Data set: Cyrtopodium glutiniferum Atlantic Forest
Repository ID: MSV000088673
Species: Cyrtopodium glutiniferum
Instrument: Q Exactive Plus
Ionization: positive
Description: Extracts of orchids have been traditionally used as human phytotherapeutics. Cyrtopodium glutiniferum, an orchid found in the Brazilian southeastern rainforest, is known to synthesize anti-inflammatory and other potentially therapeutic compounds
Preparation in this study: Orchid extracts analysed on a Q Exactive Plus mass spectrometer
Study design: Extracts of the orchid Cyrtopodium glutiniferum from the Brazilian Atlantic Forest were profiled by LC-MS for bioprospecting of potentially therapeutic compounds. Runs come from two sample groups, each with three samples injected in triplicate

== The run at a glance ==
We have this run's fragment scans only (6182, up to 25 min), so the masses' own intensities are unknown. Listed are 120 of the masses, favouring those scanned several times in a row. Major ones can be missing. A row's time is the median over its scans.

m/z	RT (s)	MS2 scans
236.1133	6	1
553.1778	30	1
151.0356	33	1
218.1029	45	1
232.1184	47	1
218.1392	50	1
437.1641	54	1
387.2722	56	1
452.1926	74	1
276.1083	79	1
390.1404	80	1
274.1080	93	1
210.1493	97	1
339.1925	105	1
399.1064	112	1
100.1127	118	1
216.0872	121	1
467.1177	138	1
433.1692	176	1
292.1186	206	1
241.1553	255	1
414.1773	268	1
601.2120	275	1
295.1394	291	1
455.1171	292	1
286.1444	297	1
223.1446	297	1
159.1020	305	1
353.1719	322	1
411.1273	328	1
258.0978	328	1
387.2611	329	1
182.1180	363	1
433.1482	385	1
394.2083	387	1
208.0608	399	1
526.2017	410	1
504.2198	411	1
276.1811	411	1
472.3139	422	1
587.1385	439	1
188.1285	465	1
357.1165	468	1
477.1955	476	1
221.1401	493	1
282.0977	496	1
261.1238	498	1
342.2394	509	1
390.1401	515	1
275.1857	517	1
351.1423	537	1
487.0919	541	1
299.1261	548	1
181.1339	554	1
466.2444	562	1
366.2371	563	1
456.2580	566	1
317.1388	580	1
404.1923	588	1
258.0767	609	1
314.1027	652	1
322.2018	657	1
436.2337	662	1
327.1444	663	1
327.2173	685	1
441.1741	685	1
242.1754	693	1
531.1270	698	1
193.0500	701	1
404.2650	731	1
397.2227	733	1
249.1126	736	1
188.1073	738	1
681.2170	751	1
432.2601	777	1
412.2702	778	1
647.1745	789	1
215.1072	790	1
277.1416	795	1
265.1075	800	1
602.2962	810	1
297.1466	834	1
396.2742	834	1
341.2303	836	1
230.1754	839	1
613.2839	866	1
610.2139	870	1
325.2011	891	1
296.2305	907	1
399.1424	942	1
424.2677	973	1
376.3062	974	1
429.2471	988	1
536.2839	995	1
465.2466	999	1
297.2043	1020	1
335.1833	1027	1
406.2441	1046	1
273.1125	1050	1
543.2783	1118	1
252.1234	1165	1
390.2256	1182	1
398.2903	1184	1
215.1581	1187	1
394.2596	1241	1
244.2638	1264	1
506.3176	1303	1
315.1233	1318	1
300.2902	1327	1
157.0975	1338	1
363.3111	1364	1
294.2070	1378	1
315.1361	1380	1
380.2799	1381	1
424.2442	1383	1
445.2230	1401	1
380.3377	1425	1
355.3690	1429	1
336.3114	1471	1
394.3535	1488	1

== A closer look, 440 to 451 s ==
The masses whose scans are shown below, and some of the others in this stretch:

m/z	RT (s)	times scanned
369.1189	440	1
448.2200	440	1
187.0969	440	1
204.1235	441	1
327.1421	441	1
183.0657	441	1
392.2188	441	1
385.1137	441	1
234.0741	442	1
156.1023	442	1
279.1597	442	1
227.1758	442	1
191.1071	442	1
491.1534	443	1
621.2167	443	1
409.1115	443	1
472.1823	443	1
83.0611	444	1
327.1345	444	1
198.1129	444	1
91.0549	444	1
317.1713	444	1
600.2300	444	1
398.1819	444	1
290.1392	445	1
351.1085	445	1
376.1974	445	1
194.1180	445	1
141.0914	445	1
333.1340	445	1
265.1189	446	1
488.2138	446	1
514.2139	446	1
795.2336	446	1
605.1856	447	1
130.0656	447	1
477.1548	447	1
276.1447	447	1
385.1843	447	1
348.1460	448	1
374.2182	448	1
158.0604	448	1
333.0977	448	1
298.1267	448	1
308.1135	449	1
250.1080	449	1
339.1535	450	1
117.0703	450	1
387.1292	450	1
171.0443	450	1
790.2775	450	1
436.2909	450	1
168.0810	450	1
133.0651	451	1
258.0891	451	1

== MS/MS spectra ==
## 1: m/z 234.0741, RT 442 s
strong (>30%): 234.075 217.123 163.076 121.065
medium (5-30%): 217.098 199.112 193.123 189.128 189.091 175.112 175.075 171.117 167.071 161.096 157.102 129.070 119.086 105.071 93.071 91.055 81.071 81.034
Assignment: The ion is C10H13NNaO4+. Another ion of the same compound would help confirm this.

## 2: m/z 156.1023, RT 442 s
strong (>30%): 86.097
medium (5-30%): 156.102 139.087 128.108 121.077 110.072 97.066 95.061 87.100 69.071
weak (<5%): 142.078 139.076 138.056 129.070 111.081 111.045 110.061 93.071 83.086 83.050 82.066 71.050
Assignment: C8H14NO2+; most likely C8H13NO2 as [M+H]+. No structure assigned. Confidence 0.83.
Peak formulas, by exact mass: 69.071 C5H9+ | 83.086 C6H11+ | 86.097 C5H12N+ | 93.071 C7H9+ | 97.066 C6H9O+ | 110.061 C6H8NO+ | 111.081 C7H11O+ | 128.108 C7H14NO+ | 156.102 C8H14NO2+ (precursor)

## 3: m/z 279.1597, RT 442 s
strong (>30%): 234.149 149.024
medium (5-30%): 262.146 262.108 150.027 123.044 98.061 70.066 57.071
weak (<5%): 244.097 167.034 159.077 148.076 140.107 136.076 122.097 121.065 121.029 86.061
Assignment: Low-mass fragments fit 123.044 C7H7O2+, 98.061 C5H8NO+, 70.066 C4H8N+. Formula: undetermined. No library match.

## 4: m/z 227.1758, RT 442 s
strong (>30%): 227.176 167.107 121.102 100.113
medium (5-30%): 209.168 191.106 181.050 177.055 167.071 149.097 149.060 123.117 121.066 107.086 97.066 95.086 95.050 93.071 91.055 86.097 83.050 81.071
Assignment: C12H23N2O2+; most likely C12H22N2O2 as [M+H]+. No structure assigned. Confidence 0.85.
Peak formulas, by exact mass: 81.071 C6H9+ | 83.050 C5H7O+ | 86.097 C5H12N+ | 91.055 C7H7+ | 93.071 C7H9+ | 95.050 C6H7O+ | 95.086 C7H11+ | 97.066 C6H9O+ | 100.113 C6H14N+ | 107.086 C8H11+ | 121.066 C8H9O+ | 121.102 C9H13+ | 123.117 C9H15+ | 149.097 C10H13O+ | 167.107 C10H15O2+ | 227.176 C12H23N2O2+ (precursor)
Ranked candidates for C12H22N2O2 [M+H]+: 1,8-diazacyclotetradecane-2,7-dione, O=C1CCCCC(=O)NCCCCCCN1, p=11% | other, p=89%

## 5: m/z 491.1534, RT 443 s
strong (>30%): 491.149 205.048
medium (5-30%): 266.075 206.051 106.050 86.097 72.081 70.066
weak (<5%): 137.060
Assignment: Low-mass fragments fit 106.050 C3H8NO3+, 86.097 C5H12N+, 72.081 C4H10N+, 70.066 C4H8N+. Formula: undetermined. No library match.

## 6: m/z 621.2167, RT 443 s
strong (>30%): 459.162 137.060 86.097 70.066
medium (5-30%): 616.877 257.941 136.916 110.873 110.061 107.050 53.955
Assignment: Low-mass fragments fit 110.061 C6H8NO+, 107.050 C7H7O+, 86.097 C5H12N+, 70.066 C4H8N+. Formula: undetermined. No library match.

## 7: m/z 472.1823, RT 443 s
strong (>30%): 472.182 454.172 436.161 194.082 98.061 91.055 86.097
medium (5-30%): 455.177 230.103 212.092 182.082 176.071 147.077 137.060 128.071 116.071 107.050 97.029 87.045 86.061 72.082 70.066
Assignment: The ion is C21H30NO11+. Confidence 0.94.
Peak formulas, by exact mass: 70.066 C4H8N+ | 72.082 C4H10N+ | 86.061 C4H8NO+ | 86.097 C5H12N+ | 87.045 C4H7O2+ | 91.055 C7H7+ | 97.029 C5H5O2+ | 98.061 C5H8NO+ | 107.050 C7H7O+ | 116.071 C5H10NO2+ | 128.071 C6H10NO2+ | 137.060 C8H9O2+ | 176.071 C10H10NO2+ | 182.082 C9H12NO3+ | 194.082 C10H12NO3+ | 212.092 C10H14NO4+ | 436.161 C21H26NO9+ | 454.172 C21H28NO10+ | 472.182 C21H30NO11+ (precursor)

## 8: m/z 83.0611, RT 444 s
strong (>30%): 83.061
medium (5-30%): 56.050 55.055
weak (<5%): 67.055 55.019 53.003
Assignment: Mass differences fit HCN to 56.050. Formula: undetermined. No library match.

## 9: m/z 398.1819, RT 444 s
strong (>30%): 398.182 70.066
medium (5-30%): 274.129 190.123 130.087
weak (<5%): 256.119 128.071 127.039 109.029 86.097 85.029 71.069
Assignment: Ranked ion formulas (unconfirmed): C19H28NO8+, score 0.88. Assuming C19H28NO8+: fragment formulas: 274.129 C12H20NO6+, 190.123 C12H16NO+. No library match.

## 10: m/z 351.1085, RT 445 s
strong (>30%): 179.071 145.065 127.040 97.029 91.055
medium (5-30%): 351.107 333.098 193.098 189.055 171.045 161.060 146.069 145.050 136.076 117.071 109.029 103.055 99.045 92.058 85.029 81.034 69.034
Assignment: The ion is C17H19O8+. Confidence 0.99.
Peak formulas, by exact mass: 69.034 C4H5O+ | 81.034 C5H5O+ | 85.029 C4H5O2+ | 91.055 C7H7+ | 97.029 C5H5O2+ | 99.045 C5H7O2+ | 103.055 C8H7+ | 109.029 C6H5O2+ | 117.071 C9H9+ | 127.040 C6H7O3+ | 145.050 C6H9O4+ | 145.065 C10H9O+ | 161.060 C10H9O2+ | 171.045 C11H7O2+ | 179.071 C10H11O3+ | 189.055 C11H9O3+ | 333.098 C17H17O7+ | 351.107 C17H19O8+ (precursor)

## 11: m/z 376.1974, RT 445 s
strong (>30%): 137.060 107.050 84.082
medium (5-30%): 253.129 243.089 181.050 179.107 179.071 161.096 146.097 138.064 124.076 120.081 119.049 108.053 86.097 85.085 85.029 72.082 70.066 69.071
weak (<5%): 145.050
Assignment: The ion is C17H30NO8+. Confidence 1.00.
Peak formulas, by exact mass: 69.071 C5H9+ | 85.029 C4H5O2+ | 107.050 C7H7O+ | 119.049 C8H7O+ | 137.060 C8H9O2+ | 145.050 C6H9O4+ | 161.096 C11H13O+ | 179.071 C10H11O3+ | 179.107 C11H15O2+ | 181.050 C9H9O4+ | 253.129 C10H21O7+

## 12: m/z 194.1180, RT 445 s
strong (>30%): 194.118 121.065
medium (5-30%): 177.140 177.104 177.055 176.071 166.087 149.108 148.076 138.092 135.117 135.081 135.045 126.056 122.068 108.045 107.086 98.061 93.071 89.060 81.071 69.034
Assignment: Tentatively N-[2-(4-hydroxyphenyl)ethyl]propanamide, CCC(=O)NCCc1ccc(O)cc1 or a related isomer (C11H15NO2, [M+H]+). Confidence 0.54.
Peak formulas, by exact mass: 69.034 C4H5O+ | 81.071 C6H9+ | 93.071 C7H9+ | 98.061 C5H8NO+ | 107.086 C8H11+ | 108.045 C6H6NO+ | 121.065 C8H9O+ | 126.056 C6H8NO2+ | 135.045 C8H7O2+ | 135.081 C9H11O+ | 135.117 C10H15+ | 138.092 C8H12NO+ | 148.076 C9H10NO+ | 166.087 C9H12NO2+ | 194.118 C11H16NO2+ (precursor)
Ranked candidates for C11H15NO2 [M+H]+: N-[2-(4-hydroxyphenyl)ethyl]propanamide, CCC(=O)NCCc1ccc(O)cc1, p=30% | other, p=70%

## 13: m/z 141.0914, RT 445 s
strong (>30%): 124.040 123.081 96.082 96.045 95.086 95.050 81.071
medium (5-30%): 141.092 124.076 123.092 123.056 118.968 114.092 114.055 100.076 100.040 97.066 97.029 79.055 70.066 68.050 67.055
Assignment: Mass differences fit H2O to 123.081, CH2O2 to 95.086, C2H6O to 95.050, C2H4O2 to 81.071. Low-mass fragments fit 123.081 C8H11O+, 100.076 C5H10NO+, 97.066 C6H9O+, 97.029 C5H5O2+, 96.082 C6H10N+, 96.045 C5H6NO+, 95.086 C7H11+, 95.050 C6H7O+, 81.071 C6H9+, 79.055 C6H7+, 70.066 C4H8N+, 68.050 C4H6N+. Formula: undetermined. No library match.

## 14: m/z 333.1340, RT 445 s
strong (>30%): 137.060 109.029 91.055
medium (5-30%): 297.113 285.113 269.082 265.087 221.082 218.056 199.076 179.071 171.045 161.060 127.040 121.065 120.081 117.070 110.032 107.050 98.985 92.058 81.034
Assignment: C18H21O6+; most likely C18H20O6 as [M+H]+. No structure assigned. Confidence 0.79.
Peak formulas, by exact mass: 81.034 C5H5O+ | 91.055 C7H7+ | 107.050 C7H7O+ | 109.029 C6H5O2+ | 117.070 C9H9+ | 121.065 C8H9O+ | 127.040 C6H7O3+ | 137.060 C8H9O2+ | 161.060 C10H9O2+ | 171.045 C11H7O2+ | 179.071 C10H11O3+ | 199.076 C13H11O2+ | 221.082 C12H13O4+ | 265.087 C17H13O3+ | 269.082 C16H13O4+ | 285.113 C17H17O4+ | 297.113 C18H17O4+

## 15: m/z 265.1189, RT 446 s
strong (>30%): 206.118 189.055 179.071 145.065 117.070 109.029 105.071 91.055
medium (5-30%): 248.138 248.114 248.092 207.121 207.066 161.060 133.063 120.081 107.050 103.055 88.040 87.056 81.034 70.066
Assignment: The ion is C13H17N2O4+. Confidence 0.98.
Peak formulas, by exact mass: 70.066 C4H8N+ | 81.034 C5H5O+ | 87.056 C3H7N2O+ | 88.040 C3H6NO2+ | 91.055 C7H7+ | 103.055 C8H7+ | 105.071 C8H9+ | 107.050 C7H7O+ | 109.029 C6H5O2+ | 117.070 C9H9+ | 120.081 C8H10N+ | 145.065 C10H9O+ | 161.060 C10H9O2+ | 179.071 C10H11O3+ | 189.055 C11H9O3+ | 206.118 C12H16NO2+ | 207.066 C11H11O4+

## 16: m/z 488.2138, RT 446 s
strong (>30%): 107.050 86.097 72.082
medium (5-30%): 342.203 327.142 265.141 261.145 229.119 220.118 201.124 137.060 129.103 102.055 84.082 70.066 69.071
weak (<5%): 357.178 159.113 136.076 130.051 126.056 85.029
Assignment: Tentative composition C22H34NO11+. The call may need more than this one scan. Confidence 0.68.
Peak formulas, by exact mass: 69.071 C5H9+ | 107.050 C7H7O+ | 137.060 C8H9O2+ | 220.118 C9H18NO5+

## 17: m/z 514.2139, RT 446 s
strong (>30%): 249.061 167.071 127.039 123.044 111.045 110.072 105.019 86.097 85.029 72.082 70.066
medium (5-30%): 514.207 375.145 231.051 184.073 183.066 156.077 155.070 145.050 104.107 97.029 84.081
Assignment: The ion is C20H36NO14+. Confidence 0.97.
Peak formulas, by exact mass: 85.029 C4H5O2+ | 97.029 C5H5O2+ | 105.019 C3H5O4+ | 111.045 C6H7O2+ | 123.044 C7H7O2+ | 127.039 C6H7O3+ | 145.050 C6H9O4+ | 155.070 C8H11O3+ | 167.071 C9H11O3+ | 183.066 C9H11O4+ | 231.051 C9H11O7+ | 249.061 C9H13O8+

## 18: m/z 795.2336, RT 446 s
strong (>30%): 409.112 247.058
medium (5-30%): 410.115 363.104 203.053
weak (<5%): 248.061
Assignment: The ion is C34H44NaO20+. Confidence 0.97.
Peak formulas, by exact mass: 203.053 C6H12NaO6+ | 247.058 C11H12NaO5+ | 363.104 C25H15O3+ | 409.112 C17H22NaO10+

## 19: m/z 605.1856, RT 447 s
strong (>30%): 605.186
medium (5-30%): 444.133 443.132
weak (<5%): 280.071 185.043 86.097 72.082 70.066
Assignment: Low-mass fragments fit 86.097 C5H12N+, 70.066 C4H8N+. Formula: undetermined. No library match.

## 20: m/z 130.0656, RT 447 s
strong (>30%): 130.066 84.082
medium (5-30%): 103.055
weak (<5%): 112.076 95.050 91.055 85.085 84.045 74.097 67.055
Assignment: Tentative composition C9H8N+. May be an in-source fragment.

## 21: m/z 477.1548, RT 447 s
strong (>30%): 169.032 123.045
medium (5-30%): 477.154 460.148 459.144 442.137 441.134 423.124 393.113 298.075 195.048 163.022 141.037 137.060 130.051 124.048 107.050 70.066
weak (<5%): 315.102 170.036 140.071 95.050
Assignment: Tentative composition C19H29N2O10S+. Confidence 0.80.
Peak formulas, by exact mass: 70.066 C4H8N+ | 107.050 C7H7O+ | 123.045 C7H7O2+ | 130.051 C5H8NO3+ | 137.060 C8H9O2+ | 140.071 C7H10NO2+ | 141.037 C7H9OS+ | 163.022 C9H7OS+ | 169.032 C8H9O2S+ | 195.048 C10H11O2S+ | 298.075 C13H16NO5S+ | 315.102 C13H19N2O5S+ | 393.113 C18H21N2O6S+ | 423.124 C19H23N2O7S+ | 441.134 C19H25N2O8S+ | 459.144 C19H27N2O9S+ | 477.154 C19H29N2O10S+ (precursor)

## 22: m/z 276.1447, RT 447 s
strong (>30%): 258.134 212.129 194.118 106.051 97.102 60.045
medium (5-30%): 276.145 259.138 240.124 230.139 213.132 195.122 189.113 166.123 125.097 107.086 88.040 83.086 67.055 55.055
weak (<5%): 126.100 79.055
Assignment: C12H22NO6+; most likely C12H21NO6 as [M+H]+. No structure assigned. Confidence 1.00.
Peak formulas, by exact mass: 55.055 C4H7+ | 60.045 C2H6NO+ | 67.055 C5H7+ | 79.055 C6H7+ | 83.086 C6H11+ | 88.040 C3H6NO2+ | 97.102 C7H13+ | 106.051 C3H8NO3+ | 107.086 C8H11+ | 125.097 C8H13O+ | 166.123 C10H16NO+ | 189.113 C9H17O4+ | 194.118 C11H16NO2+ | 212.129 C11H18NO3+ | 230.139 C11H20NO4+ | 240.124 C12H18NO4+ | 258.134 C12H20NO5+ | 276.145 C12H22NO6+ (precursor)
Ranked candidates for C12H21NO6 [M+H]+: O=C(O)CCCCCCCC(=O)NC(CO)C(=O)O (in silico), p=14% | other, p=86%

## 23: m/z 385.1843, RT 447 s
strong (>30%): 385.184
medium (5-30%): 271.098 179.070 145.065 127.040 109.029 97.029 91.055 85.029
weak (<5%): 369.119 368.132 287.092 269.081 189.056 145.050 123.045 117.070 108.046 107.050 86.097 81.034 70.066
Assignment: Low-mass fragments fit 145.065 C10H9O+, 127.040 C6H7O3+, 123.045 C7H7O2+, 117.070 C9H9+, 109.029 C6H5O2+, 107.050 C7H7O+, 97.029 C5H5O2+, 91.055 C7H7+, 86.097 C5H12N+, 85.029 C4H5O2+, 81.034 C5H5O+, 70.066 C4H8N+. Formula: undetermined. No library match.

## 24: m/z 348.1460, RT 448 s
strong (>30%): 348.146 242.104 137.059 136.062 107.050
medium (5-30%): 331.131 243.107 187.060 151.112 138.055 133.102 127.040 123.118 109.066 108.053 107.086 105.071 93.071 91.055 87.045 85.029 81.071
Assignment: Low-mass fragments fit 151.112 C10H15O+, 138.055 C7H8NO2+, 136.062 C5H6N5+, 133.102 C10H13+, 127.040 C6H7O3+, 123.118 C9H15+, 109.066 C7H9O+, 107.086 C8H11+, 107.050 C7H7O+, 105.071 C8H9+, 93.071 C7H9+, 91.055 C7H7+, 87.045 C4H7O2+, 85.029 C4H5O2+, 81.071 C6H9+. Formula: undetermined. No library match.

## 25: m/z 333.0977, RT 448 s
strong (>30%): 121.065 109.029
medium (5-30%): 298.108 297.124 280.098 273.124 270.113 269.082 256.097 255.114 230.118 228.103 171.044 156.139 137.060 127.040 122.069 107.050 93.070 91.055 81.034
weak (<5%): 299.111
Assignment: The ion is C17H17O7+. Another ion of the same compound would help confirm this. Confidence 0.93.
Peak formulas, by exact mass: 81.034 C5H5O+ | 91.055 C7H7+ | 93.070 C7H9+ | 107.050 C7H7O+ | 109.029 C6H5O2+ | 121.065 C8H9O+ | 127.040 C6H7O3+ | 137.060 C8H9O2+ | 171.044 C11H7O2+ | 269.082 C16H13O4+

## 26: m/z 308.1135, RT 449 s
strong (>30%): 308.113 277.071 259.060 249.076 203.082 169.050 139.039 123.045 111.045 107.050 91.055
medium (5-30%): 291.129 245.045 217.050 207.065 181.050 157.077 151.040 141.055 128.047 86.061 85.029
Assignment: The ion is C15H18NO6+. Confidence 1.00.
Peak formulas, by exact mass: 85.029 C4H5O2+ | 91.055 C7H7+ | 107.050 C7H7O+ | 111.045 C6H7O2+ | 123.045 C7H7O2+ | 139.039 C7H7O3+ | 141.055 C7H9O3+ | 151.040 C8H7O3+ | 169.050 C8H9O4+ | 181.050 C9H9O4+ | 207.065 C11H11O4+ | 217.050 C12H9O4+ | 245.045 C13H9O5+ | 308.113 C15H18NO6+ (precursor)

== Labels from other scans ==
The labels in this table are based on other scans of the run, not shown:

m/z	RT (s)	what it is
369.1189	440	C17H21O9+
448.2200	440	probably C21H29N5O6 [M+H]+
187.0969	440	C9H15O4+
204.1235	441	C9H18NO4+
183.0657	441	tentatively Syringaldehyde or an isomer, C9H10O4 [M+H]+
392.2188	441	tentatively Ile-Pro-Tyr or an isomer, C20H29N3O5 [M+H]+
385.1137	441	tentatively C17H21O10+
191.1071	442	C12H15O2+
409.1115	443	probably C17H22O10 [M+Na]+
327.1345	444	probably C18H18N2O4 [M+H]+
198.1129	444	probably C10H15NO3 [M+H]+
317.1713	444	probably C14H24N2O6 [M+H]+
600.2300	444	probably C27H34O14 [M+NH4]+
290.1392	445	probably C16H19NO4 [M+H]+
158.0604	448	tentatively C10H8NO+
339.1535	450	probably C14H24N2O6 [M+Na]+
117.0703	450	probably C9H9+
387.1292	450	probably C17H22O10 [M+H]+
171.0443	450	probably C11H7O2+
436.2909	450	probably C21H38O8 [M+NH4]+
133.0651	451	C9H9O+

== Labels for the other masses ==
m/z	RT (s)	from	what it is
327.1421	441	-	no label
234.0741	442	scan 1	probably C10H13NNaO4+
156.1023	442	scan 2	probably C8H13NO2 [M+H]+
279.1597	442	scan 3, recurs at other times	no label (perhaps background, or a peak's tail)
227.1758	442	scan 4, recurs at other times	probably C12H22N2O2 [M+H]+ (perhaps background, or a peak's tail)
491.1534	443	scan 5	no label
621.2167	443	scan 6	no label
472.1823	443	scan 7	C21H30NO11+
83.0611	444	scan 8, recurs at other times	no label (perhaps background, or a peak's tail)
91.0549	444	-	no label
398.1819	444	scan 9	no label
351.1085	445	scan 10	C17H19O8+
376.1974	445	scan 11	C17H30NO8+
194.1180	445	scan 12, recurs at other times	tentatively N-[2-(4-hydroxyphenyl)ethyl]propanamide or an isomer, C11H15NO2 [M+H]+ (perhaps background, or a peak's tail)
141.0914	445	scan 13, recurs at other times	no label (perhaps background, or a peak's tail)
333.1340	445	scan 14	probably C18H20O6 [M+H]+
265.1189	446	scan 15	C13H17N2O4+
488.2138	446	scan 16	tentatively C22H34NO11+
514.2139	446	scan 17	C20H36NO14+
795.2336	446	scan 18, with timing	probably [2M+Na]+ of the molecule that gives 387.1292 (C17H22O10)
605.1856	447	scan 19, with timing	probably [M+Na]+ of the molecule that gives 600.2300 (C27H34O14)
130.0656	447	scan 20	tentatively C9H8N+
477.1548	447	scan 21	tentatively C19H29N2O10S+
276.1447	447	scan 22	probably C12H21NO6 [M+H]+
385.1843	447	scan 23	no label
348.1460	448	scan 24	no label
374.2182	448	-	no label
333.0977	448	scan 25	probably C17H17O7+
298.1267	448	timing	probably [M+Na]+ of the molecule that gives 276.1447 (C12H21NO6)
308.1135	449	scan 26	C15H18NO6+
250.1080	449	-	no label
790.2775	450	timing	probably [2M+NH4]+ of the molecule that gives 387.1292 (C17H22O10)
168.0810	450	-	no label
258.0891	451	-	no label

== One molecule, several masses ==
- At 444 s, 2 masses probably come from one molecule, C27H34O14: 600.2300 [M+NH4]+ and 605.1856 [M+Na]+.
- At 447 s, 2 masses probably come from one molecule, C12H21NO6: 276.1447 [M+H]+ and 298.1267 [M+Na]+.
- At 450 s, 3 masses probably come from one molecule, C17H22O10: 387.1292 [M+H]+, 795.2336 [2M+Na]+ and 790.2775 [2M+NH4]+.